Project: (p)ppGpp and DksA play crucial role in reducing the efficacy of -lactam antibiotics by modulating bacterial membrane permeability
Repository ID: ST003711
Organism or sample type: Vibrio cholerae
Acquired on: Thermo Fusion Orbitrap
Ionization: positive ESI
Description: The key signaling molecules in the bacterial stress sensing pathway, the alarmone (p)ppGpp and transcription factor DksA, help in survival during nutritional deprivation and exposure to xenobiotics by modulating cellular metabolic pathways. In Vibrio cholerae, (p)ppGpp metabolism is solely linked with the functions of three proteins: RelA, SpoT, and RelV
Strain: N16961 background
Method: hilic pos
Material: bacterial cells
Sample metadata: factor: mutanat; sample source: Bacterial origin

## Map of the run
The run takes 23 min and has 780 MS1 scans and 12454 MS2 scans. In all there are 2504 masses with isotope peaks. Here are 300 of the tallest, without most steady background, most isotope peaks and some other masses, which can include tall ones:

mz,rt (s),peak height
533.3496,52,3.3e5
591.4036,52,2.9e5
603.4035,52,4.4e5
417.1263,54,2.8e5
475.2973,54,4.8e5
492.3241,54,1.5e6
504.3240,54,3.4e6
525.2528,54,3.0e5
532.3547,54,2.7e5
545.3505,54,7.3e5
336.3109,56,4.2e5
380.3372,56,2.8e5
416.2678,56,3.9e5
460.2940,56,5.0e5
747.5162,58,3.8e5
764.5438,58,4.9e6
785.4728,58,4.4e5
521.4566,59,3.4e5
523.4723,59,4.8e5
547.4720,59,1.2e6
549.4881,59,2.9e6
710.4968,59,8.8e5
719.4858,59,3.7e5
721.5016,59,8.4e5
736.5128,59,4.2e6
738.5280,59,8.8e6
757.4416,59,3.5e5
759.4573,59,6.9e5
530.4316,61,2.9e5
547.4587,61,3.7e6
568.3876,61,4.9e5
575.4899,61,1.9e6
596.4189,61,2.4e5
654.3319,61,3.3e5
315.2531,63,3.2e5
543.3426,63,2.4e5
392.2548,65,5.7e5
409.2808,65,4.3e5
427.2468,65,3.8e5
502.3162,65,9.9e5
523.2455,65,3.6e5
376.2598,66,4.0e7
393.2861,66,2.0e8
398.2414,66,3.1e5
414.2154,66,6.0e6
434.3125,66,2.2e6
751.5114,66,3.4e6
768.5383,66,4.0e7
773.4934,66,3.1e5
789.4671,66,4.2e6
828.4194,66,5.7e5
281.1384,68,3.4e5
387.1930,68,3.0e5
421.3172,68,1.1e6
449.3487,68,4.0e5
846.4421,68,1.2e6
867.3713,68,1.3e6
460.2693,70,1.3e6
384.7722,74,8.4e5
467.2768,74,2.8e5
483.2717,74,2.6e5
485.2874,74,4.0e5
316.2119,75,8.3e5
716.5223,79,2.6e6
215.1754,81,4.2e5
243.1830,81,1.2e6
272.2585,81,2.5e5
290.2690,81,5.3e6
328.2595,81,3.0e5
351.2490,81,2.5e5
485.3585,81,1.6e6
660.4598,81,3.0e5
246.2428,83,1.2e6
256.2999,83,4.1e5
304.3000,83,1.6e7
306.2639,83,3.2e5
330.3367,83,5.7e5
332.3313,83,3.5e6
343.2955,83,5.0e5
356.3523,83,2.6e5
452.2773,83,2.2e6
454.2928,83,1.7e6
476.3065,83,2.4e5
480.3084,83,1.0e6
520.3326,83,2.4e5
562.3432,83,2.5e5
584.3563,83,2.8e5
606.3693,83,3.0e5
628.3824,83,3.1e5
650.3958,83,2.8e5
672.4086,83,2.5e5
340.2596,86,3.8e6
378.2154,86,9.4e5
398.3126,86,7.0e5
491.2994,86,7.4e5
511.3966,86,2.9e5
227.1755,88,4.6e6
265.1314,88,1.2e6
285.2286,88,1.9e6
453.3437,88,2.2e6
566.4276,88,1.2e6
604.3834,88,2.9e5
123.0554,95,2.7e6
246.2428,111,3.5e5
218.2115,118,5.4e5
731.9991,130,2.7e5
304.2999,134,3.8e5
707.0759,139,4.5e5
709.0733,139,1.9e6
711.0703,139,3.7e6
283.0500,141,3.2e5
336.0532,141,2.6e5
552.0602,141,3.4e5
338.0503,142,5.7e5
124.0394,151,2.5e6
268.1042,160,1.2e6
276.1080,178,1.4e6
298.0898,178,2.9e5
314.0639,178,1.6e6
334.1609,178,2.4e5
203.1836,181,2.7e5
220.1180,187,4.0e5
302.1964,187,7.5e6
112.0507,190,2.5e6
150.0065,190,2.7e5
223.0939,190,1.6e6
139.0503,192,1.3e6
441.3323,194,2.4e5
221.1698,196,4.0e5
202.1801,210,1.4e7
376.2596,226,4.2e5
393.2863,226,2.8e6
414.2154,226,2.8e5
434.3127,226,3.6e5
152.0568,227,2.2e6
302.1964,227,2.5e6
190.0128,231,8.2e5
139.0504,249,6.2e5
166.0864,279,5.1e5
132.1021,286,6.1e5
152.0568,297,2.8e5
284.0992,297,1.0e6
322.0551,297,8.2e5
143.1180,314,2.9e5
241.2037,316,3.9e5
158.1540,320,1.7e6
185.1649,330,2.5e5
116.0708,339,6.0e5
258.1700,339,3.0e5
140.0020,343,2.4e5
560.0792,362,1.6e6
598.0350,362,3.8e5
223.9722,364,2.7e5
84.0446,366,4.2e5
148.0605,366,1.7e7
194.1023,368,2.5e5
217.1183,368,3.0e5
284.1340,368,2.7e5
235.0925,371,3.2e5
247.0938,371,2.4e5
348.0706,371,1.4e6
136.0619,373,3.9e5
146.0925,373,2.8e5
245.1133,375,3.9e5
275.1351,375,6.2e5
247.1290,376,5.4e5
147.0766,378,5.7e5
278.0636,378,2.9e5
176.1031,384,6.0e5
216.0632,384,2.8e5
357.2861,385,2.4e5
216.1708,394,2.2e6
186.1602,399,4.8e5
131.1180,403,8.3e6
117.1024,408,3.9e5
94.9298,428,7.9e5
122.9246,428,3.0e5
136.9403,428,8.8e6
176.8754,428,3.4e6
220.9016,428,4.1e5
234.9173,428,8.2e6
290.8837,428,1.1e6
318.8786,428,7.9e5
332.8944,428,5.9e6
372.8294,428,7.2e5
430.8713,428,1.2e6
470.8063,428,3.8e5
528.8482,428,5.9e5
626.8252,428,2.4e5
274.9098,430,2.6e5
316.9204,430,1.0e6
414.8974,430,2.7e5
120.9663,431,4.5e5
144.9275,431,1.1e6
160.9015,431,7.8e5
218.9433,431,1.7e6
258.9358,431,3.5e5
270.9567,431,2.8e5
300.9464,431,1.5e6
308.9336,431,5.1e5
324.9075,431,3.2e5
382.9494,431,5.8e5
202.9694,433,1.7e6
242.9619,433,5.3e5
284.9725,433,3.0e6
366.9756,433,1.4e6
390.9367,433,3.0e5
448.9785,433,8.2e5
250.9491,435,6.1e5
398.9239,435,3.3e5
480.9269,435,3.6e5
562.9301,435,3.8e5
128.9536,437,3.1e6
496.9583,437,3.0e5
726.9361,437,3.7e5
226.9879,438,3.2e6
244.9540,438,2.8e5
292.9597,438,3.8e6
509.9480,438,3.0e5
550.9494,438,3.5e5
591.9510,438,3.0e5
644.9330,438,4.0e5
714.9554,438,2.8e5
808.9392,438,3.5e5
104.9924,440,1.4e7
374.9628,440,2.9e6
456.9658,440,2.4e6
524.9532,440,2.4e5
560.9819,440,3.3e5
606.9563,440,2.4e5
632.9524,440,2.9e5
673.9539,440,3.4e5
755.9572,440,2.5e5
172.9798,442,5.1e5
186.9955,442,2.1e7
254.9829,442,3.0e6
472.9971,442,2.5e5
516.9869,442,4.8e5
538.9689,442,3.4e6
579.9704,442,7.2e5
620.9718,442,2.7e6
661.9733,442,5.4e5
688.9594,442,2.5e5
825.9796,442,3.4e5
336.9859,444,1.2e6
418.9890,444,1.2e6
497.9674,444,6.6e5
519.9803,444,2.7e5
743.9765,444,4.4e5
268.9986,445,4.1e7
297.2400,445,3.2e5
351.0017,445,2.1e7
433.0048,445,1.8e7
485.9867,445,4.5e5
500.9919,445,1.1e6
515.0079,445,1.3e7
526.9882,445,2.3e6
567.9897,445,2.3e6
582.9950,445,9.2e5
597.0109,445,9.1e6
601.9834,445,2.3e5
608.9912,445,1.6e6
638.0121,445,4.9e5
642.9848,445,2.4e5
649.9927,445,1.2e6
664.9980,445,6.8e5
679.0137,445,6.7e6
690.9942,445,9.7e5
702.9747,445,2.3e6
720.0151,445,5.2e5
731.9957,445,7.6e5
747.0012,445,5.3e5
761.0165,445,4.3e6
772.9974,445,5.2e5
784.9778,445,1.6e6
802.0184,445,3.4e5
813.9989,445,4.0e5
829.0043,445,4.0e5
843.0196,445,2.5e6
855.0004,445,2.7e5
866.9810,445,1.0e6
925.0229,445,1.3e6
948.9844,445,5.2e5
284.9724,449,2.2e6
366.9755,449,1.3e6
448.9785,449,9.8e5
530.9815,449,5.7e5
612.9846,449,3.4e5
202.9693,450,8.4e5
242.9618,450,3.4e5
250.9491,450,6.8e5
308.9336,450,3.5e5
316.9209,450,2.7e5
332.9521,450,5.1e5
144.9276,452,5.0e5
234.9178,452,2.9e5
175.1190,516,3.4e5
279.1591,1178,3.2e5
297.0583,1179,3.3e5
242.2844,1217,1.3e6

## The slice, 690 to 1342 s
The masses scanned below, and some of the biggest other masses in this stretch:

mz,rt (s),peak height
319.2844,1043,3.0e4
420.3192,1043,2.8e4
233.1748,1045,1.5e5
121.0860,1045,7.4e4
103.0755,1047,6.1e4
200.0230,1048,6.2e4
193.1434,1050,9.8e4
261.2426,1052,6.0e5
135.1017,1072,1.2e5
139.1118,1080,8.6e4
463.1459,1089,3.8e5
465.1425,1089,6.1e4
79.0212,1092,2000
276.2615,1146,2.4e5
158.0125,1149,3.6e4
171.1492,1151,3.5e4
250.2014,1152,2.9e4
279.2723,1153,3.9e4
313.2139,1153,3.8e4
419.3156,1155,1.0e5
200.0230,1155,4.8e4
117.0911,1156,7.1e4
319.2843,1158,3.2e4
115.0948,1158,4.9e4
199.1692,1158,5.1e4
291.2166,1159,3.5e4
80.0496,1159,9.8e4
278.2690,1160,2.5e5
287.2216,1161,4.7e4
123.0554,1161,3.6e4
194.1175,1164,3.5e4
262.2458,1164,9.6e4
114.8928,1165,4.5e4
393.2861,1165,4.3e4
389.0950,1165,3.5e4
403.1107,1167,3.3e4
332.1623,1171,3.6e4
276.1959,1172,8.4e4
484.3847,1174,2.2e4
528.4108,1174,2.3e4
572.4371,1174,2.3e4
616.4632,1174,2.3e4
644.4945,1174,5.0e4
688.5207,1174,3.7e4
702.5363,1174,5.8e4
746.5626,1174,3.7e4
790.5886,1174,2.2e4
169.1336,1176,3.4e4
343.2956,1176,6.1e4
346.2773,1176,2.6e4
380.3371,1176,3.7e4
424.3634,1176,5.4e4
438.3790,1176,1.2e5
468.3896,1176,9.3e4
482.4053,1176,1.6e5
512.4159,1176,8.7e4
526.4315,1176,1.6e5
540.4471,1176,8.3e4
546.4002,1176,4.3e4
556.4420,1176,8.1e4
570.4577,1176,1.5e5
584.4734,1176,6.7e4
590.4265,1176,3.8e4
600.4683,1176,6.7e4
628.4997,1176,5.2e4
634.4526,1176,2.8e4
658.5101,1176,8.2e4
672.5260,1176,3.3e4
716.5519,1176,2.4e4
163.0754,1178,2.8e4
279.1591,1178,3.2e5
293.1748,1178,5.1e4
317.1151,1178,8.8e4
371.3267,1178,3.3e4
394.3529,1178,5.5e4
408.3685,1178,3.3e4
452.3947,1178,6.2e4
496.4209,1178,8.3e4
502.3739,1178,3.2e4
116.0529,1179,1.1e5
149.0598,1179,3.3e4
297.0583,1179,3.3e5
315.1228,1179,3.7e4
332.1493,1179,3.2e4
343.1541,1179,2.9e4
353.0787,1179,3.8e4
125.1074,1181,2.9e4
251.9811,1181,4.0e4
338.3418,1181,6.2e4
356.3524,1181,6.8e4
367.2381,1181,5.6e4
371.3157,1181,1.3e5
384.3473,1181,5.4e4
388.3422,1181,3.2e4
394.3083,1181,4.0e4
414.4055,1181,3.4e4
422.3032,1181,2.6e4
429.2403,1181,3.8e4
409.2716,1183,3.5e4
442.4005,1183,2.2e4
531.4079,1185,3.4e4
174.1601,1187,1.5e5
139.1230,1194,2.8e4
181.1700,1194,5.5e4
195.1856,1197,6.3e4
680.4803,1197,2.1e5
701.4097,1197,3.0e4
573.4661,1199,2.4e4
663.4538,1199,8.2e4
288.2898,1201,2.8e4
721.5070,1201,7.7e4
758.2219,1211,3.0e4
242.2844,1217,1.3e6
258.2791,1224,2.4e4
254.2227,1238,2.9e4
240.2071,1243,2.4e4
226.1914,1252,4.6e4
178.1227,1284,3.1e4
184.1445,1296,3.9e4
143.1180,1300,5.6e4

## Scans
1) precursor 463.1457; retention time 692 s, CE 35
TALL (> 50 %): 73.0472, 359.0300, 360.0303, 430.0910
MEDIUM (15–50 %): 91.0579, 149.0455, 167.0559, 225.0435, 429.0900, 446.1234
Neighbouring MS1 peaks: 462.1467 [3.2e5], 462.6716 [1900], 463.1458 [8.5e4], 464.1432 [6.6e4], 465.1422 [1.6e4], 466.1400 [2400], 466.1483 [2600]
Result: Reads as siloxane background ion. (p = 0.95)

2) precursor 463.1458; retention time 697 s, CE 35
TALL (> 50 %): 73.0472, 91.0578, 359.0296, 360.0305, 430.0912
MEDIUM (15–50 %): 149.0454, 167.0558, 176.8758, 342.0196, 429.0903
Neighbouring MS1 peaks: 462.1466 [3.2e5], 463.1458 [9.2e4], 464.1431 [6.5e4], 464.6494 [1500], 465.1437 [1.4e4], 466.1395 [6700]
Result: Reads as siloxane background ion. (p = 0.95)

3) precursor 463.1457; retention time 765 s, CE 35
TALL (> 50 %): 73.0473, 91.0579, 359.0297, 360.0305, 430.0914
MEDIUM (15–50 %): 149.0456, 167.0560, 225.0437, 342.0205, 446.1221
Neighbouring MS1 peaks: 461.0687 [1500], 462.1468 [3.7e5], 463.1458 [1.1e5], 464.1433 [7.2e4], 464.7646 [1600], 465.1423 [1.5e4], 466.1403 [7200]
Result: Reads as siloxane background ion. (p = 0.95)

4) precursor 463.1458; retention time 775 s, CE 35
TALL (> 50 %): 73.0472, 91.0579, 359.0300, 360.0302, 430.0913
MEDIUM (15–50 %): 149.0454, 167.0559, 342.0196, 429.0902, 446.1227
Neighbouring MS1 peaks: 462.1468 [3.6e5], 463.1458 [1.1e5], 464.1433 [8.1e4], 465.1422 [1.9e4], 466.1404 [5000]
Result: Reads as siloxane background ion. (p = 0.95)

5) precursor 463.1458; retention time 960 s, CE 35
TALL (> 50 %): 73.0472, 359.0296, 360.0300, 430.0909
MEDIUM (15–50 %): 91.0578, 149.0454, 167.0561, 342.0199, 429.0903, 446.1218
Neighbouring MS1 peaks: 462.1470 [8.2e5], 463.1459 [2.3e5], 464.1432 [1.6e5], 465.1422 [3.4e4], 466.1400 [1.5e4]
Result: Reads as siloxane background ion. (p = 0.95)

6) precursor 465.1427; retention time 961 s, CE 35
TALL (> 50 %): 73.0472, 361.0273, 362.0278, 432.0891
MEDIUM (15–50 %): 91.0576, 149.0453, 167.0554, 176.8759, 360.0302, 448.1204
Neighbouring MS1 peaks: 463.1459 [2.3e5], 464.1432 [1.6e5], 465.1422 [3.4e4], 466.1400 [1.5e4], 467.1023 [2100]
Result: Reads as metal adduct ion. (p = 0.81)

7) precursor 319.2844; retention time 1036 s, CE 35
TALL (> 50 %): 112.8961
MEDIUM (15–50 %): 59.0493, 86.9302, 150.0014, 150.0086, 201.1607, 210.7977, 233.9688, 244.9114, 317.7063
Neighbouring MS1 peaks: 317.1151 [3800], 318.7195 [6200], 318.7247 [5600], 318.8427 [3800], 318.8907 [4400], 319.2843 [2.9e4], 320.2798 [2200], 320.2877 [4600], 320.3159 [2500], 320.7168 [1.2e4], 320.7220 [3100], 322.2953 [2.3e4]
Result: Ion formula probably C18H39O4+. This ion alone may not settle the call. Some main peaks are unassigned, so the spectrum may be mixed.

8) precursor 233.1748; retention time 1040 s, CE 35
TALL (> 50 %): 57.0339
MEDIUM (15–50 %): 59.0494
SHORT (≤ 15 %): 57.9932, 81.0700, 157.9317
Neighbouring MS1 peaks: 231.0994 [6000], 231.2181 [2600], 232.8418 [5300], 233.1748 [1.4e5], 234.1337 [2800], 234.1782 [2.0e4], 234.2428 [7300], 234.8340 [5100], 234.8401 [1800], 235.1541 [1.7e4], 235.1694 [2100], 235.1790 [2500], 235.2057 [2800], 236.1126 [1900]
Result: The ion is C12H25O4+. (p = 0.98).
Annotated peaks: 57.0339 C3H5O+ | 59.0494 C3H7O+ | 81.0700 C6H9+
Ranked candidates: C=CCOCC(C)OCC(C)OCC(C)O as [M+H]+, p=0.05 | Tetrapropylene glycol, CC(O)COC(C)COC(C)COC(C)CO as [M+H-H2O]+, p=0.05 | something else, p=0.90

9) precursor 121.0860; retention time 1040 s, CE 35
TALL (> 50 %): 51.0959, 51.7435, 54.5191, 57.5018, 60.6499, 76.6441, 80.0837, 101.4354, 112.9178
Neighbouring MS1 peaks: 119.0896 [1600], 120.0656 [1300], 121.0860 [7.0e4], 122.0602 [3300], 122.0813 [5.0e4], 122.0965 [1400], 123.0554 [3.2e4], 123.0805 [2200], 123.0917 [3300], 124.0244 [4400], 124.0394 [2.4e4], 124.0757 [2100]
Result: Ion formula probably C5H13O3+. A better scan would help confirm this. Some main peaks are unassigned, so the spectrum may be mixed.

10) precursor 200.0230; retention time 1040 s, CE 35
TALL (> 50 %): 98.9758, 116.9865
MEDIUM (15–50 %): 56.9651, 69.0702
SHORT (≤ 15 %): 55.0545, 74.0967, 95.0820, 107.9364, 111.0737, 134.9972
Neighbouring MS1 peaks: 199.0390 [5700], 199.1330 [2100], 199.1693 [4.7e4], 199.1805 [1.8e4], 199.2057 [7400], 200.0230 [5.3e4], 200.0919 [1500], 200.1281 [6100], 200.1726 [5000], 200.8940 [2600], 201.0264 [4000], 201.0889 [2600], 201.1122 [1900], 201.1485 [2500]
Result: Reads as inorganic or metal-containing ion. (p = 0.80)

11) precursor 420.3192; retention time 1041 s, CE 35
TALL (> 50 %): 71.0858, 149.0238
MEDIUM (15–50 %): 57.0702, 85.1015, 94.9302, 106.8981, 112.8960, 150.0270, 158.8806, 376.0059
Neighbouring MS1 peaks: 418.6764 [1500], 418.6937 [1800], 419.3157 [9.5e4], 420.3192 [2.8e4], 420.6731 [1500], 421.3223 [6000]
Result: The ion is C26H43O4+. What was isolated is the M+1 isotope of that ion.

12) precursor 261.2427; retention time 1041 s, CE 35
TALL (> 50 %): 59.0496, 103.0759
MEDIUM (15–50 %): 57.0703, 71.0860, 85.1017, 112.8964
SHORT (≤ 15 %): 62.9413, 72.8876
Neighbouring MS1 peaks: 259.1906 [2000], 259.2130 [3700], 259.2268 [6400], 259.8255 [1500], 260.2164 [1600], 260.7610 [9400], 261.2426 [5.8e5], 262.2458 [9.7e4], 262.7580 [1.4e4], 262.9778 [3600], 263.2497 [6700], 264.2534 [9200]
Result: C15H33O3+; most likely C15H32O3 as [M+H]+. No structure assigned. (p = 0.97). Class: Organooxygen compounds.
Annotated peaks: 57.0703 C4H9+ | 59.0496 C3H7O+ | 71.0860 C5H11+ | 85.1017 C6H13+ | 103.0759 C5H11O2+
Ranked candidates for C15H32O3 [M+H]+: 1-[2-(2-methoxyethoxy)ethoxy]decane, CCCCCCCCCCOCCOCCOC, p=0.45 | something else, p=0.55

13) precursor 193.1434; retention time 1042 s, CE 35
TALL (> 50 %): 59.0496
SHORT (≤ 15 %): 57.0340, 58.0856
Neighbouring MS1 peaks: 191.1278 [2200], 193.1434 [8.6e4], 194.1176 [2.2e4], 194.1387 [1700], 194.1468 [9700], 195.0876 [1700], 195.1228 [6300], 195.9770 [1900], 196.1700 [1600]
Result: The ion is C9H21O4+. (p = 0.98).
Annotated peaks: 57.0340 C3H5O+ | 59.0496 C3H7O+

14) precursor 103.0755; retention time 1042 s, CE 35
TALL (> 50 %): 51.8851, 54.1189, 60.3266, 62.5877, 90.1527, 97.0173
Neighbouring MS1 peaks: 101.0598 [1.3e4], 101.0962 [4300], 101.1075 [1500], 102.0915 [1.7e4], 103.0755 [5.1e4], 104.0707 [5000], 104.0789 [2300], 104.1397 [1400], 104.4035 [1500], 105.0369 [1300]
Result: The ion is C5H11O2+. A better scan would help confirm this. Some main peaks are unassigned, so the spectrum may be mixed.

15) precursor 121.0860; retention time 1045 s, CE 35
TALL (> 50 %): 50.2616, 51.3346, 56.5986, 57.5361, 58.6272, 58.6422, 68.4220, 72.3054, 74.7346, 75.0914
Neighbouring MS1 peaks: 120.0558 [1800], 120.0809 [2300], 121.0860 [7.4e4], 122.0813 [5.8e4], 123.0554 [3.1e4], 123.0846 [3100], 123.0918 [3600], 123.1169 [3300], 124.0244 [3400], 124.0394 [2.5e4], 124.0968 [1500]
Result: Ion formula probably C5H13O3+. A better scan would help confirm this. Some main peaks are unassigned, so the spectrum may be mixed.

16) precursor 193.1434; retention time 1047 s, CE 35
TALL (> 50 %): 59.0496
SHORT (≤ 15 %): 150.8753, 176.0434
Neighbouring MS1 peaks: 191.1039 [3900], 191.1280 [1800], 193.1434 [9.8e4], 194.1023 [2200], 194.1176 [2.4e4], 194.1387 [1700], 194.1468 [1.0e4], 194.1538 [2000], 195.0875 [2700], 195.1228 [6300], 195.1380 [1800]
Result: Ion formula probably C9H21O4+. (p = 0.73).
Annotated peaks: 59.0496 C3H7O+

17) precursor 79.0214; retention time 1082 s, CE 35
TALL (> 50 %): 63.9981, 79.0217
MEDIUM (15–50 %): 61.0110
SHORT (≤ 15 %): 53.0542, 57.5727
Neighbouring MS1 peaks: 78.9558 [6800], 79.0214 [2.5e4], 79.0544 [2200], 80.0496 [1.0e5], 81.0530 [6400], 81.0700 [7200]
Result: The ion is C2H7OS+. (p = 1.00).
Annotated peaks: 61.0110 C2H5S+ | 79.0217 C2H7OS+ precursor
Ranked candidates for C2H6OS [M+H]+: Dimethyl sulfoxide, C[S+](C)[O-], p=0.10 | 2-Mercaptoethanol, OCCS, p=0.05 | something else, p=0.85

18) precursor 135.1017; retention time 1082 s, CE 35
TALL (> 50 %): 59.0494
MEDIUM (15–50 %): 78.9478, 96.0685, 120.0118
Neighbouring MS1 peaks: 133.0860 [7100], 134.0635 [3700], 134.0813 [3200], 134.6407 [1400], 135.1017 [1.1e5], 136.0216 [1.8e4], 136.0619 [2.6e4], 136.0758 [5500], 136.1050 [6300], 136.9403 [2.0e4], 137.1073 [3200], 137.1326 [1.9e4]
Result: C6H15O3+; most likely C6H14O3 as [M+H]+. No structure assigned. Some main peaks are unassigned, so the spectrum may be mixed.

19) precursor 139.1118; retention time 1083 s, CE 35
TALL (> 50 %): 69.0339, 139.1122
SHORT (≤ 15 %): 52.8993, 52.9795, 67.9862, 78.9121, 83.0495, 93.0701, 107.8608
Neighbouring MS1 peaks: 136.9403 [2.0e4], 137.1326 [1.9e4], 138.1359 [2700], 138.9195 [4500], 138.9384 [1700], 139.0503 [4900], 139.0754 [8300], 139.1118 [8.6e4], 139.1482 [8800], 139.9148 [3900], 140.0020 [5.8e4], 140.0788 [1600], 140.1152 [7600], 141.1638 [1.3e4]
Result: Tentatively Isophorone, CC1=CC(=O)CC(C)(C)C1 (C9H14O, [M+H]+). (p = 0.53).
Annotated peaks: 69.0339 C4H5O+ | 83.0495 C5H7O+ | 93.0701 C7H9+ | 139.1122 C9H15O+ precursor
Ranked candidates for C9H14O [M+H]+: Isophorone, CC1=CC(=O)CC(C)(C)C1, p=0.53 | 3,4,5-trimethylcyclohex-2-en-1-one, CC1=CC(=O)CC(C)C1C, p=0.08 | 3,5,6-trimethylcyclohex-2-en-1-one, CC1=CC(=O)C(C)C(C)C1, p=0.05 | something else, p=0.34

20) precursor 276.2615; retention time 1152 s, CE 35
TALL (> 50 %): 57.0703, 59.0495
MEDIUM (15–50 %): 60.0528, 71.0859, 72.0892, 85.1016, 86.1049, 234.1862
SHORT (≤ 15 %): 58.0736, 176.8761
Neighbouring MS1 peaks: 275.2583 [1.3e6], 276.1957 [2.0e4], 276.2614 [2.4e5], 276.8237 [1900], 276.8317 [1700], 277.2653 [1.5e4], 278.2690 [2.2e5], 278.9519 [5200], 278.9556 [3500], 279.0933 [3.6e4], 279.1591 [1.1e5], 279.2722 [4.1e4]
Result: C16H35O3+; most likely C16H34O3 as [M+H]+. No structure assigned. What was isolated is the M+1 isotope of that ion. (p = 0.92)

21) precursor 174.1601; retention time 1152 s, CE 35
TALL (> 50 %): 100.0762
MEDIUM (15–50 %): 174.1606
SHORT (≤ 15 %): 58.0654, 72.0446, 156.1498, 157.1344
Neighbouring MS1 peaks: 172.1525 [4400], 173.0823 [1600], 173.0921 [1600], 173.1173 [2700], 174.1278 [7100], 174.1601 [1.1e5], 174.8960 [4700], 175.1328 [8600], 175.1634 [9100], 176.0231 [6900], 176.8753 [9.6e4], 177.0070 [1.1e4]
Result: Tentatively N-[3-(3-aminopropylamino)propyl]acetamide, CC(=O)NCCCNCCCN (C8H19N3O, [M+H]+). (p = 0.52).
Annotated peaks: 58.0654 C3H8N+ | 72.0446 C3H6NO+ | 100.0762 C5H10NO+ | 156.1498 C8H18N3+ | 157.1344 C8H17N2O+ | 174.1606 C8H20N3O+ precursor
Ranked candidates for C8H19N3O [M+H]+: N-[3-(3-aminopropylamino)propyl]acetamide, CC(=O)NCCCNCCCN, p=0.52 | something else, p=0.48

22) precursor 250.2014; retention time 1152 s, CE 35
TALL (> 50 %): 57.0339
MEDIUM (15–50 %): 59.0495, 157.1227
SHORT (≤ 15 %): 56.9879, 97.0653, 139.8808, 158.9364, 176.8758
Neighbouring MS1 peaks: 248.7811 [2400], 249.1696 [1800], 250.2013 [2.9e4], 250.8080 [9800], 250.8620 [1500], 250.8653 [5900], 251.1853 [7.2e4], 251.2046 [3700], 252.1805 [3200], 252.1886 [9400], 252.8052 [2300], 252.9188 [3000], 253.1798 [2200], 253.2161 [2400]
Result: Ion formula probably C12H28NO4+. (p = 0.67).
Annotated peaks: 57.0339 C3H5O+ | 59.0495 C3H7O+ | 97.0653 C6H9O+ | 157.1227 C9H17O2+
Ranked candidates for C12H24O4 [M+NH4]+: C=CCOCC(C)OCC(C)OCC(C)O, p=0.31 | 2-[2-(2-prop-2-enoxypropoxy)propoxy]propan-1-ol, C=CCOC(C)COC(C)COC(C)CO, p=0.05 | something else, p=0.64

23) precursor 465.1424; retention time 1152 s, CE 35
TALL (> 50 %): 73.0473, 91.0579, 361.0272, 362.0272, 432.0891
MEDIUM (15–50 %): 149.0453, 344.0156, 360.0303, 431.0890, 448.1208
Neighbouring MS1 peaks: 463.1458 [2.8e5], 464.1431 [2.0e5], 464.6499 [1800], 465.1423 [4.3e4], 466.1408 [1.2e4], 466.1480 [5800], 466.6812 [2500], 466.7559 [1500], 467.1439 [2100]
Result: Reads as metal adduct ion. (p = 0.81)

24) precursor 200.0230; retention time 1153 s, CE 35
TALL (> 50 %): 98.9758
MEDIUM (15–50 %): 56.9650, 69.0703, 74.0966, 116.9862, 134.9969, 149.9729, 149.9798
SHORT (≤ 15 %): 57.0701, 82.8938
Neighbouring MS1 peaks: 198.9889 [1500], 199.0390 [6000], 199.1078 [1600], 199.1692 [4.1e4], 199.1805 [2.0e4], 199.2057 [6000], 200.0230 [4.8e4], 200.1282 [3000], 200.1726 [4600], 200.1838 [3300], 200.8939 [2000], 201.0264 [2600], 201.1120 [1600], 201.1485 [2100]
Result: Reads as inorganic or metal-containing ion. (p = 0.80)

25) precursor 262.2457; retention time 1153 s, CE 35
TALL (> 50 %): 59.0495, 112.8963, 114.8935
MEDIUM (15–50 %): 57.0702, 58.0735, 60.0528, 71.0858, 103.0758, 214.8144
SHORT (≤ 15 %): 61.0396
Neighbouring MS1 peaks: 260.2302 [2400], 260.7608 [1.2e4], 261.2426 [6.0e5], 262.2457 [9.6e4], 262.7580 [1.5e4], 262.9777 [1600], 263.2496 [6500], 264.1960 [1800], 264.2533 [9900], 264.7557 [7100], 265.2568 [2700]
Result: The ion is C15H33O3+. What was isolated is the M+1 isotope of that ion.

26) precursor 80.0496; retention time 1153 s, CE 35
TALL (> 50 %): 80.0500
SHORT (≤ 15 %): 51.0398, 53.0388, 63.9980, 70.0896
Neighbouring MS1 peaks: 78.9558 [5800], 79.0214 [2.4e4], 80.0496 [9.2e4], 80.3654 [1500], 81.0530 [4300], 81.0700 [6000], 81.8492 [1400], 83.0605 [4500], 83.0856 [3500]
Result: Ion formula probably C5H6N+.

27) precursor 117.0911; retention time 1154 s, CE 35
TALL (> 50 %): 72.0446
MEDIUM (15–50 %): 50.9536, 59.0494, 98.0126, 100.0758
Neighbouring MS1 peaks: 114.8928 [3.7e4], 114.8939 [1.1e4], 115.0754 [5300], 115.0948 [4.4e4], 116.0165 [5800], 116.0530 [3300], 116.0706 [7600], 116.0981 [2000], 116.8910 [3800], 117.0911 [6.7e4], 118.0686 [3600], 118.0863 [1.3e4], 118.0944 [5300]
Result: C6H13O2+; most likely C6H12O2 as [M+H]+. No structure assigned. Some main peaks are unassigned, so the spectrum may be mixed.

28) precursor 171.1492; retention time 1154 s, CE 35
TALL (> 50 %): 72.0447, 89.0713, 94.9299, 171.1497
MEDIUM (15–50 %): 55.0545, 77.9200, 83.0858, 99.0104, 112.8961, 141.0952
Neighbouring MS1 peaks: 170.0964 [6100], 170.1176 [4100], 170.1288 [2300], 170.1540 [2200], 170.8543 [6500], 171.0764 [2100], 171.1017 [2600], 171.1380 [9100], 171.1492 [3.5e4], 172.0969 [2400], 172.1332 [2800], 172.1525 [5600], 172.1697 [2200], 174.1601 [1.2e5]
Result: Tentatively 3-Cyclohexyl-1,1-dimethylurea, CN(C)C(=O)NC1CCCCC1 (C9H18N2O, [M+H]+). (p = 0.59).
Annotated peaks: 55.0545 C4H7+ | 72.0447 C3H6NO+ | 83.0858 C6H11+ | 89.0713 C3H9N2O+ | 171.1497 C9H19N2O+ precursor
Ranked candidates for C9H18N2O [M+H]+: 3-Cyclohexyl-1,1-dimethylurea, CN(C)C(=O)NC1CCCCC1, p=0.59 | N,N,4,4,6-pentamethyl-5,6-dihydro-1,3-oxazin-2-amine, CC1CC(C)(C)N=C(N(C)C)O1, p=0.05 | something else, p=0.36

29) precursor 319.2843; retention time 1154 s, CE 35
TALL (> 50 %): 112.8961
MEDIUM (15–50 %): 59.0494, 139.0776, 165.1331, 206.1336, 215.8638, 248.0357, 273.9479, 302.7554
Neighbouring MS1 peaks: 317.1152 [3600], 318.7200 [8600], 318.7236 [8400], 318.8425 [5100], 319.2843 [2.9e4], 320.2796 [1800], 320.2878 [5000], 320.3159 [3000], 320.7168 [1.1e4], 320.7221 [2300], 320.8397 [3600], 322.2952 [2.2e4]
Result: Ion formula probably C18H39O4+. This ion alone may not settle the call. Some main peaks are unassigned, so the spectrum may be mixed.

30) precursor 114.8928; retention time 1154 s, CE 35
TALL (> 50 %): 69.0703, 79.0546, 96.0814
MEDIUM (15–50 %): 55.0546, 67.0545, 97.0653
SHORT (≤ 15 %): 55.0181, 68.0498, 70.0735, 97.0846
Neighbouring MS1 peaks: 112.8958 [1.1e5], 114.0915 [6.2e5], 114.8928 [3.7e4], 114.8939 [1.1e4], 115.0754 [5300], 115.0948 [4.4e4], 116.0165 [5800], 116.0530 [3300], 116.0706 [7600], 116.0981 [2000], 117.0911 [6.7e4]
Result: Not annotated. The spectrum may be mixed.

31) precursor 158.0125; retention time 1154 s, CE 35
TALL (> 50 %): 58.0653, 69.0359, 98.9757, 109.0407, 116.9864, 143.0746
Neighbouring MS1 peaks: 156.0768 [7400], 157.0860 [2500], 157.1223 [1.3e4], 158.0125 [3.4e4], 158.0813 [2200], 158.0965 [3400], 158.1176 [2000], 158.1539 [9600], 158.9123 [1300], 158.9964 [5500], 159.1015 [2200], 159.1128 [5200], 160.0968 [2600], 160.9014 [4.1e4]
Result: Reads as calcium adduct ion (CaC4H8NO3+). A better scan would help confirm this. (p = 0.85)

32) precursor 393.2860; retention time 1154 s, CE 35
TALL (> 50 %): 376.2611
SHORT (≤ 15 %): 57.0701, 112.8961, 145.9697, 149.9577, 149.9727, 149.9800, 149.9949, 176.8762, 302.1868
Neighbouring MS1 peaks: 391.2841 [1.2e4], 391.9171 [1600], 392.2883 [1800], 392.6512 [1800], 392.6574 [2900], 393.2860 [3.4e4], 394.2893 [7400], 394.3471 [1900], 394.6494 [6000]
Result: The ion is C21H37N4O3+. A better scan would help confirm this. (p = 0.93).
Annotated peaks: 57.0701 C4H9+ | 376.2611 C21H34N3O3+

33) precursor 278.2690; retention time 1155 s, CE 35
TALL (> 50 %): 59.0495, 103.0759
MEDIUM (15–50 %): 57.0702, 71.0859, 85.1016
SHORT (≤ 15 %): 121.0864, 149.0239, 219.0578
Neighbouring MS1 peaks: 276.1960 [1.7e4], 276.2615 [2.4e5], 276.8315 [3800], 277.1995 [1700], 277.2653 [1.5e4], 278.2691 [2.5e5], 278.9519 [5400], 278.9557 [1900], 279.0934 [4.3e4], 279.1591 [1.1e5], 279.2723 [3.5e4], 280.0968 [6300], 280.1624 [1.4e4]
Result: Tentatively 1-[2-(2-methoxyethoxy)ethoxy]decane, CCCCCCCCCCOCCOCCOC or a related isomer (C15H32O3, [M+NH4]+). (p = 0.52). Class: Organooxygen compounds.
Annotated peaks: 57.0702 C4H9+ | 59.0495 C3H7O+ | 71.0859 C5H11+ | 85.1016 C6H13+ | 103.0759 C5H11O2+ | 121.0864 C5H13O3+

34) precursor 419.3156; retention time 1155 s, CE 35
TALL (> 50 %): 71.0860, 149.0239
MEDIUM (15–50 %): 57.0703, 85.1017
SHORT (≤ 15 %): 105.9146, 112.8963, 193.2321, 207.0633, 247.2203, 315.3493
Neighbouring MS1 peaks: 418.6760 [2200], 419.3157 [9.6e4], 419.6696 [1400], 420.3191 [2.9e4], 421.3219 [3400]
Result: Tentative formulas, best first: C26H43O4+ 0.78. Assuming C26H43O4+: fragments: 149.0239 C8H5O3+, 85.1017 C6H13+, 71.0860 C5H11+, 57.0703 C4H9+. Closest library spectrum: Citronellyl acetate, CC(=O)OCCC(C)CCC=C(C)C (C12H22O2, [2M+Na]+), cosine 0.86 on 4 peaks; too weak to name it.

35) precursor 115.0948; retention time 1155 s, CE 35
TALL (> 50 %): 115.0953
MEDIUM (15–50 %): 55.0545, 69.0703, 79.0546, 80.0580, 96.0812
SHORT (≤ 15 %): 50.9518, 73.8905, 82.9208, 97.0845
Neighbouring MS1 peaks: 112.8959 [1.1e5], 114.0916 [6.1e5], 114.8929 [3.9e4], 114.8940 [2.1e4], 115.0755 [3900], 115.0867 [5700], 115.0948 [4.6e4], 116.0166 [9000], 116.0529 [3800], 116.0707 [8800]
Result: The ion is C6H12NO+. What was isolated is the M+1 isotope of that ion. The spectrum may be mixed.

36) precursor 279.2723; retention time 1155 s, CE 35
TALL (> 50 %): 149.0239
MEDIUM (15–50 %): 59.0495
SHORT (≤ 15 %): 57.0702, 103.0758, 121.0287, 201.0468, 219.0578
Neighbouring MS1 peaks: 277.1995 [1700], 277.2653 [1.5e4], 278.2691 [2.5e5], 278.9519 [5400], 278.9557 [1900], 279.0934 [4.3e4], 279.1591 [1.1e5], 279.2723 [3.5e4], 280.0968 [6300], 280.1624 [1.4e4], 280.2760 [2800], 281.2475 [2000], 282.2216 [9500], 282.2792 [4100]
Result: The ion is C15H36NO3+. What was isolated is the M+1 isotope of that ion. The spectrum may be mixed.

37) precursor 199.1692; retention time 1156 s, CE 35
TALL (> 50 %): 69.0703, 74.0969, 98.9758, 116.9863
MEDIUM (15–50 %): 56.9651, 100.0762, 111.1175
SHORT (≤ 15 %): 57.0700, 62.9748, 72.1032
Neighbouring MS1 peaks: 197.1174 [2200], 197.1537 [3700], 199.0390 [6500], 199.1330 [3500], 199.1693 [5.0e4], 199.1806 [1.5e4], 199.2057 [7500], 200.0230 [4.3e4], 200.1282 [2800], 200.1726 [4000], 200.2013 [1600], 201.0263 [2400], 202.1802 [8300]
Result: Ion formula probably C12H23O2+. Some main peaks are unassigned, so the spectrum may be mixed.

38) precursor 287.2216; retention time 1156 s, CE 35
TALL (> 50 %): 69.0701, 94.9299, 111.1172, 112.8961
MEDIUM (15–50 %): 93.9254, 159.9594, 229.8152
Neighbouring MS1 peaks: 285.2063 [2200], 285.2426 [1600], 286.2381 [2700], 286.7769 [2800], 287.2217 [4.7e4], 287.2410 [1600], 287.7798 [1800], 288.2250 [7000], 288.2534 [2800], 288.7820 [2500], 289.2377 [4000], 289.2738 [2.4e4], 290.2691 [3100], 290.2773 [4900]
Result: Likely 2,2,4-Trimethyl-1,3-pentadienol diisobutyrate, CC(C)C(=O)OCC(C)(C)C(OC(=O)C(C)C)C(C)C (C16H30O4, [M+H]+). Some main peaks are unassigned, so the spectrum may be mixed.

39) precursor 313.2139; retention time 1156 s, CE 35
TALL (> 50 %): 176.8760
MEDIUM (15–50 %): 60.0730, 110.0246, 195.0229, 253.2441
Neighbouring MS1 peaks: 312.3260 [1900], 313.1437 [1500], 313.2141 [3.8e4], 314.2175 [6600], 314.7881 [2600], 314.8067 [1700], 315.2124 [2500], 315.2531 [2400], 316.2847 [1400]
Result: The ion is C16H34KO3+. This ion alone may not settle the call. Some main peaks are unassigned, so the spectrum may be mixed.

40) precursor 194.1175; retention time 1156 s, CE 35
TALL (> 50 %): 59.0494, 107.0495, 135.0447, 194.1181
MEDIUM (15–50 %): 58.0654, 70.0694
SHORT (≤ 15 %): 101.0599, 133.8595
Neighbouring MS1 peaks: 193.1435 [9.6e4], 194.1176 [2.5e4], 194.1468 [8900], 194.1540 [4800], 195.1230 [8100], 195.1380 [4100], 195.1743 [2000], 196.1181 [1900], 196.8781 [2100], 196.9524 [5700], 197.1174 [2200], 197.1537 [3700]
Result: Neutral losses: C3H9N to 135.0447.

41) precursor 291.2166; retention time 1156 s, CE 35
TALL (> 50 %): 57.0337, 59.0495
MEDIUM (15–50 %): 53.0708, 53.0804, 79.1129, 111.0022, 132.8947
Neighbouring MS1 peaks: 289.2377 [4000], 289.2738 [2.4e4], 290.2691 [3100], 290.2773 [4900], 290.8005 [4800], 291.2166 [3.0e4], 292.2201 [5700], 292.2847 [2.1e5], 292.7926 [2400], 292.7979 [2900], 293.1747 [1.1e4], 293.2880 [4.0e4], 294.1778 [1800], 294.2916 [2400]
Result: Ion formula probably C15H31O5+. Some main peaks are unassigned, so the spectrum may be mixed.

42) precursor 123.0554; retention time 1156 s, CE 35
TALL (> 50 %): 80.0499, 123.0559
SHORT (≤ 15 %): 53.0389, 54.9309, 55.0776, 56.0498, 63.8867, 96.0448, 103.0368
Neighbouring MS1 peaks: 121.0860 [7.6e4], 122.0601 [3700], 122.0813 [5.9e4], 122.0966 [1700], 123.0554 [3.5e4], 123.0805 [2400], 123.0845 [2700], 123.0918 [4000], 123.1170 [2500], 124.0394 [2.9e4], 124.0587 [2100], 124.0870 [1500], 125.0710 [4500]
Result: Tentatively Nicotinamide, NC(=O)c1cccnc1 (C6H6N2O, [M+H]+). (p = 0.61). Class: Pyridines and derivatives.
Annotated peaks: 53.0389 C4H5+ | 56.0498 C3H6N+ | 80.0499 C5H6N+ | 96.0448 C5H6NO+ | 123.0559 C6H7N2O+ precursor
Ranked candidates for C6H6N2O [M+H]+: Nicotinamide, NC(=O)c1cccnc1, p=0.61 | Isonicotinamide, NC(=O)c1ccncc1, p=0.17 | something else, p=0.22

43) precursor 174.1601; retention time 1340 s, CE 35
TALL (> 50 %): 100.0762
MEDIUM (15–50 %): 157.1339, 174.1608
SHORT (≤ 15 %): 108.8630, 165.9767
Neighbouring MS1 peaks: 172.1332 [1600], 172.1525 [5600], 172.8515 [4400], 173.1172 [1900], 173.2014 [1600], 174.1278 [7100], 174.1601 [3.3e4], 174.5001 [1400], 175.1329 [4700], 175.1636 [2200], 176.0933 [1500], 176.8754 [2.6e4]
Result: C8H20N3O+; most likely C8H19N3O as [M+H]+. No structure assigned. (p = 0.79). Class: Carboxylic acids and derivatives.
Annotated peaks: 100.0762 C5H10NO+ | 157.1339 C8H17N2O+ | 174.1608 C8H20N3O+ precursor
Ranked candidates for C8H19N3O [M+H]+: N-[3-(3-aminopropylamino)propyl]acetamide, CC(=O)NCCCNCCCN, p=0.27 | 5-(3-aminopropylamino)pentanamide, NCCCNCCCCC(N)=O, p=0.06 | N-[2-[2-aminoethyl(methyl)amino]ethyl]-N-methylacetamide, CC(=O)N(C)CCN(C)CCN, p=0.05 | something else, p=0.62

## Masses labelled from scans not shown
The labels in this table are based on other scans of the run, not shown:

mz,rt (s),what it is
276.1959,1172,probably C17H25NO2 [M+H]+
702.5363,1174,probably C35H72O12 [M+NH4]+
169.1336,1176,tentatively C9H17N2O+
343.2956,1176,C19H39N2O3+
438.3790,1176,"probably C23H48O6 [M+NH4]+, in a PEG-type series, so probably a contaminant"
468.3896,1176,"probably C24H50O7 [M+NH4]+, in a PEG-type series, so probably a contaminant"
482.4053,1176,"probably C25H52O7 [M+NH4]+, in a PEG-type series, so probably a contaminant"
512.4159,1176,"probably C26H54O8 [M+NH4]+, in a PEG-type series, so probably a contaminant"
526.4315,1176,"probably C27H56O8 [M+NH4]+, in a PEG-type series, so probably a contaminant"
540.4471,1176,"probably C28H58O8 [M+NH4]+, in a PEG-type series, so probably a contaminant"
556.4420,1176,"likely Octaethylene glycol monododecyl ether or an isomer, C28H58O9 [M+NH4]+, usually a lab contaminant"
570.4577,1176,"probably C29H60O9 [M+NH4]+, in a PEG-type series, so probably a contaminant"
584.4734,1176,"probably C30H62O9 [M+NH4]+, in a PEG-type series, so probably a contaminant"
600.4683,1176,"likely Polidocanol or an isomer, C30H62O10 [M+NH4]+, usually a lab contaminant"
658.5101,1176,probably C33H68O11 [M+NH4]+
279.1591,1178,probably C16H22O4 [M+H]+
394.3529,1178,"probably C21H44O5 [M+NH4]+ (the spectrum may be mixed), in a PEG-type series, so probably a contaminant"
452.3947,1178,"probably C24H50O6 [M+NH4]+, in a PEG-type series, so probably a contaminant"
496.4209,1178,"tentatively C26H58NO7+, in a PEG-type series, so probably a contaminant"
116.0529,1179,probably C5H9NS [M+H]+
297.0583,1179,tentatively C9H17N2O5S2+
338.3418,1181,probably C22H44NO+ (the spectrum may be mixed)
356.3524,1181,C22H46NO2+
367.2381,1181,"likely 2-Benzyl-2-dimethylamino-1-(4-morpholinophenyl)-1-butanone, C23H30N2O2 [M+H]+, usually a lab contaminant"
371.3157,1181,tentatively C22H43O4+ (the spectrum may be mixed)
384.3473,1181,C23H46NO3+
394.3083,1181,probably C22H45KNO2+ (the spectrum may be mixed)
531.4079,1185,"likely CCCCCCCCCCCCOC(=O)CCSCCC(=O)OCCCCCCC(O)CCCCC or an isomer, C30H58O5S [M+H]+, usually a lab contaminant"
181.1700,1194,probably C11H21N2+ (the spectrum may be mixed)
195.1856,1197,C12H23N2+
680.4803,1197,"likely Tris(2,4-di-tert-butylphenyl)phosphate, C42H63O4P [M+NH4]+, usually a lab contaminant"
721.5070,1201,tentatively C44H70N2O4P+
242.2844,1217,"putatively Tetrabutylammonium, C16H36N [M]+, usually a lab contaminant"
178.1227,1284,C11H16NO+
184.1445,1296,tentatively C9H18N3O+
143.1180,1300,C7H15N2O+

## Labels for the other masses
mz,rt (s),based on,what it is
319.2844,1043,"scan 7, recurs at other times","tentatively C18H39O4+ (the spectrum may be mixed) (perhaps background, or a peak's tail)"
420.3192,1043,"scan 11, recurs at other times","perhaps an isotope peak of C26H43O4+ (perhaps background, or a peak's tail)"
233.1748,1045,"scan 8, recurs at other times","C12H25O4+ (perhaps background, or a peak's tail)"
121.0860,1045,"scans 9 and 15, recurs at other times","tentatively C5H13O3+ (the spectrum may be mixed) (perhaps background, or a peak's tail)"
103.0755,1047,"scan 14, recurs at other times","probably C5H11O2+ (the spectrum may be mixed) (perhaps background, or a peak's tail)"
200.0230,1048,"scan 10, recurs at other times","probably an inorganic or metal-containing ion (perhaps background, or a peak's tail)"
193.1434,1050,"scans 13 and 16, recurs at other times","C9H21O4+ (perhaps background, or a peak's tail)"
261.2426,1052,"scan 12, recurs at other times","probably C15H32O3 [M+H]+ (perhaps background, or a peak's tail)"
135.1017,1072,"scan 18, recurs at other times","probably C6H14O3 [M+H]+ (the spectrum may be mixed) (perhaps background, or a peak's tail)"
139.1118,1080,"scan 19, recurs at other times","tentatively Isophorone, C9H14O [M+H]+ (perhaps background, or a peak's tail)"
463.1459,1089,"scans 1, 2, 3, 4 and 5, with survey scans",probably an isotope peak of 462.1469
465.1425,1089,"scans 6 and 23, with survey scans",probably an isotope peak of 462.1469
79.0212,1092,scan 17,C2H7OS+
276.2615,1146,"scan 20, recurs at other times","perhaps an isotope peak of C16H35O3+ (perhaps background, or a peak's tail)"
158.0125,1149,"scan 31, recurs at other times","probably a calcium adduct ion (perhaps background, or a peak's tail)"
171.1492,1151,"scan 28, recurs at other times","tentatively 3-Cyclohexyl-1,1-dimethylurea, C9H18N2O [M+H]+ (perhaps background, or a peak's tail)"
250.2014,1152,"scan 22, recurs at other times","tentatively C12H28NO4+ (perhaps background, or a peak's tail)"
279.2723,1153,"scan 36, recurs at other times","perhaps an isotope peak of C15H36NO3+ (perhaps background, or a peak's tail)"
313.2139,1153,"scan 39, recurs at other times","probably C16H34KO3+ (the spectrum may be mixed) (perhaps background, or a peak's tail)"
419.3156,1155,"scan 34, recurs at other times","unassigned (perhaps background, or a peak's tail)"
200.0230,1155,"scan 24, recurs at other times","probably an inorganic or metal-containing ion (perhaps background, or a peak's tail)"
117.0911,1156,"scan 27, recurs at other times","probably C6H12O2 [M+H]+ (the spectrum may be mixed) (perhaps background, or a peak's tail)"
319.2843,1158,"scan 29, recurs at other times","tentatively C18H39O4+ (the spectrum may be mixed) (perhaps background, or a peak's tail)"
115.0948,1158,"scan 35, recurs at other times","perhaps an isotope peak of C6H12NO+ (perhaps background, or a peak's tail)"
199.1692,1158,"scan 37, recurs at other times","tentatively C12H23O2+ (the spectrum may be mixed) (perhaps background, or a peak's tail)"
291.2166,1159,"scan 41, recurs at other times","tentatively C15H31O5+ (the spectrum may be mixed) (perhaps background, or a peak's tail)"
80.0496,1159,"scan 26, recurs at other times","tentatively C5H6N+ (perhaps background, or a peak's tail)"
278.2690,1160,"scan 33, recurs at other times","tentatively 1-[2-(2-methoxyethoxy)ethoxy]decane or an isomer, C15H32O3 [M+NH4]+, usually a lab contaminant (perhaps background, or a peak's tail)"
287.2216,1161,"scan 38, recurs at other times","likely 2,2,4-Trimethyl-1,3-pentadienol diisobutyrate, C16H30O4 [M+H]+ (the spectrum may be mixed), usually a lab contaminant (perhaps background, or a peak's tail)"
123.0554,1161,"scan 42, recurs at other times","tentatively Nicotinamide, C6H6N2O [M+H]+ (perhaps background, or a peak's tail)"
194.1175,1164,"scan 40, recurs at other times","unassigned (perhaps background, or a peak's tail)"
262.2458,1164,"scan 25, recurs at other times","perhaps an isotope peak of C15H33O3+ (perhaps background, or a peak's tail)"
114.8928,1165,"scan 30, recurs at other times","unassigned (perhaps background, or a peak's tail)"
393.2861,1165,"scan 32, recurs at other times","probably C21H37N4O3+ (perhaps background, or a peak's tail)"
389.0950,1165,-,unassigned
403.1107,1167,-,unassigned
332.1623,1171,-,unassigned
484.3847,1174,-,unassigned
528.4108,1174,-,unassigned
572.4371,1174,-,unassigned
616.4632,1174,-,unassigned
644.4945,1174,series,"likely an ethoxylated polymer, in a series with steps of C2H4O"
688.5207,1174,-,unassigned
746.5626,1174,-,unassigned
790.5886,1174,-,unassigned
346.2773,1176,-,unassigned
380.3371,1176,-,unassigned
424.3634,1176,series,"likely an ethoxylated polymer, in a series with steps of C2H4O"
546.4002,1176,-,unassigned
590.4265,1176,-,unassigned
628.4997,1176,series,"likely an ethoxylated polymer, in a series with steps of C2H4O"
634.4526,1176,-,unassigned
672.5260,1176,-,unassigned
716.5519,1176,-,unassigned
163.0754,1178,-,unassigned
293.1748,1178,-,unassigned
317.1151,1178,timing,probably [M+K]+ of the molecule that gives 279.1591 (C16H22O4)
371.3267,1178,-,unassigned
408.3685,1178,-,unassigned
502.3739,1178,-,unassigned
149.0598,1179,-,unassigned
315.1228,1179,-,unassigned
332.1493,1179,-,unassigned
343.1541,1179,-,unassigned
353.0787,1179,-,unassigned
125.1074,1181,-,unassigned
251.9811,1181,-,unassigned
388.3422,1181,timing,probably [M+NH4]+ of the molecule that gives 371.3157 (tentatively C22H42O4)
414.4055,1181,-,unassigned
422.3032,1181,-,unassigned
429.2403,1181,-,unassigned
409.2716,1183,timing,probably [M+K]+ of the molecule that gives 371.3157 (tentatively C22H42O4)
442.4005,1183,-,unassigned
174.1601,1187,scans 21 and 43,"tentatively N-[3-(3-aminopropylamino)propyl]acetamide, C8H19N3O [M+H]+"
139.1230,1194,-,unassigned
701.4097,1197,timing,"probably [M+K]+ of the molecule that gives 680.4803 (likely Tris(2,4-di-tert-butylphenyl)phosphate), usually a lab contaminant"
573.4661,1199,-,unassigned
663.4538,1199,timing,"probably [M+H]+ of the molecule that gives 680.4803 (likely Tris(2,4-di-tert-butylphenyl)phosphate), usually a lab contaminant"
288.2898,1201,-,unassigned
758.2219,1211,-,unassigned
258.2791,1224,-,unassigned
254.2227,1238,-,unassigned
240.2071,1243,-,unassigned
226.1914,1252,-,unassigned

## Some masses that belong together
- At 1178 s, 2 masses probably come from one molecule, C16H22O4: 279.1591 [M+H]+ and 317.1151 [M+K]+.
- At 1181 s, 3 masses probably come from one molecule, C22H42O4: 371.3157 [M+H]+, 388.3422 [M+NH4]+ and 409.2716 [M+K]+.
- At 1197 s, 3 masses probably come from one molecule, likely Tris(2,4-di-tert-butylphenyl)phosphate (C42H63O4P), usually a lab contaminant: 680.4803 [M+NH4]+, 663.4538 [M+H]+ and 701.4097 [M+K]+.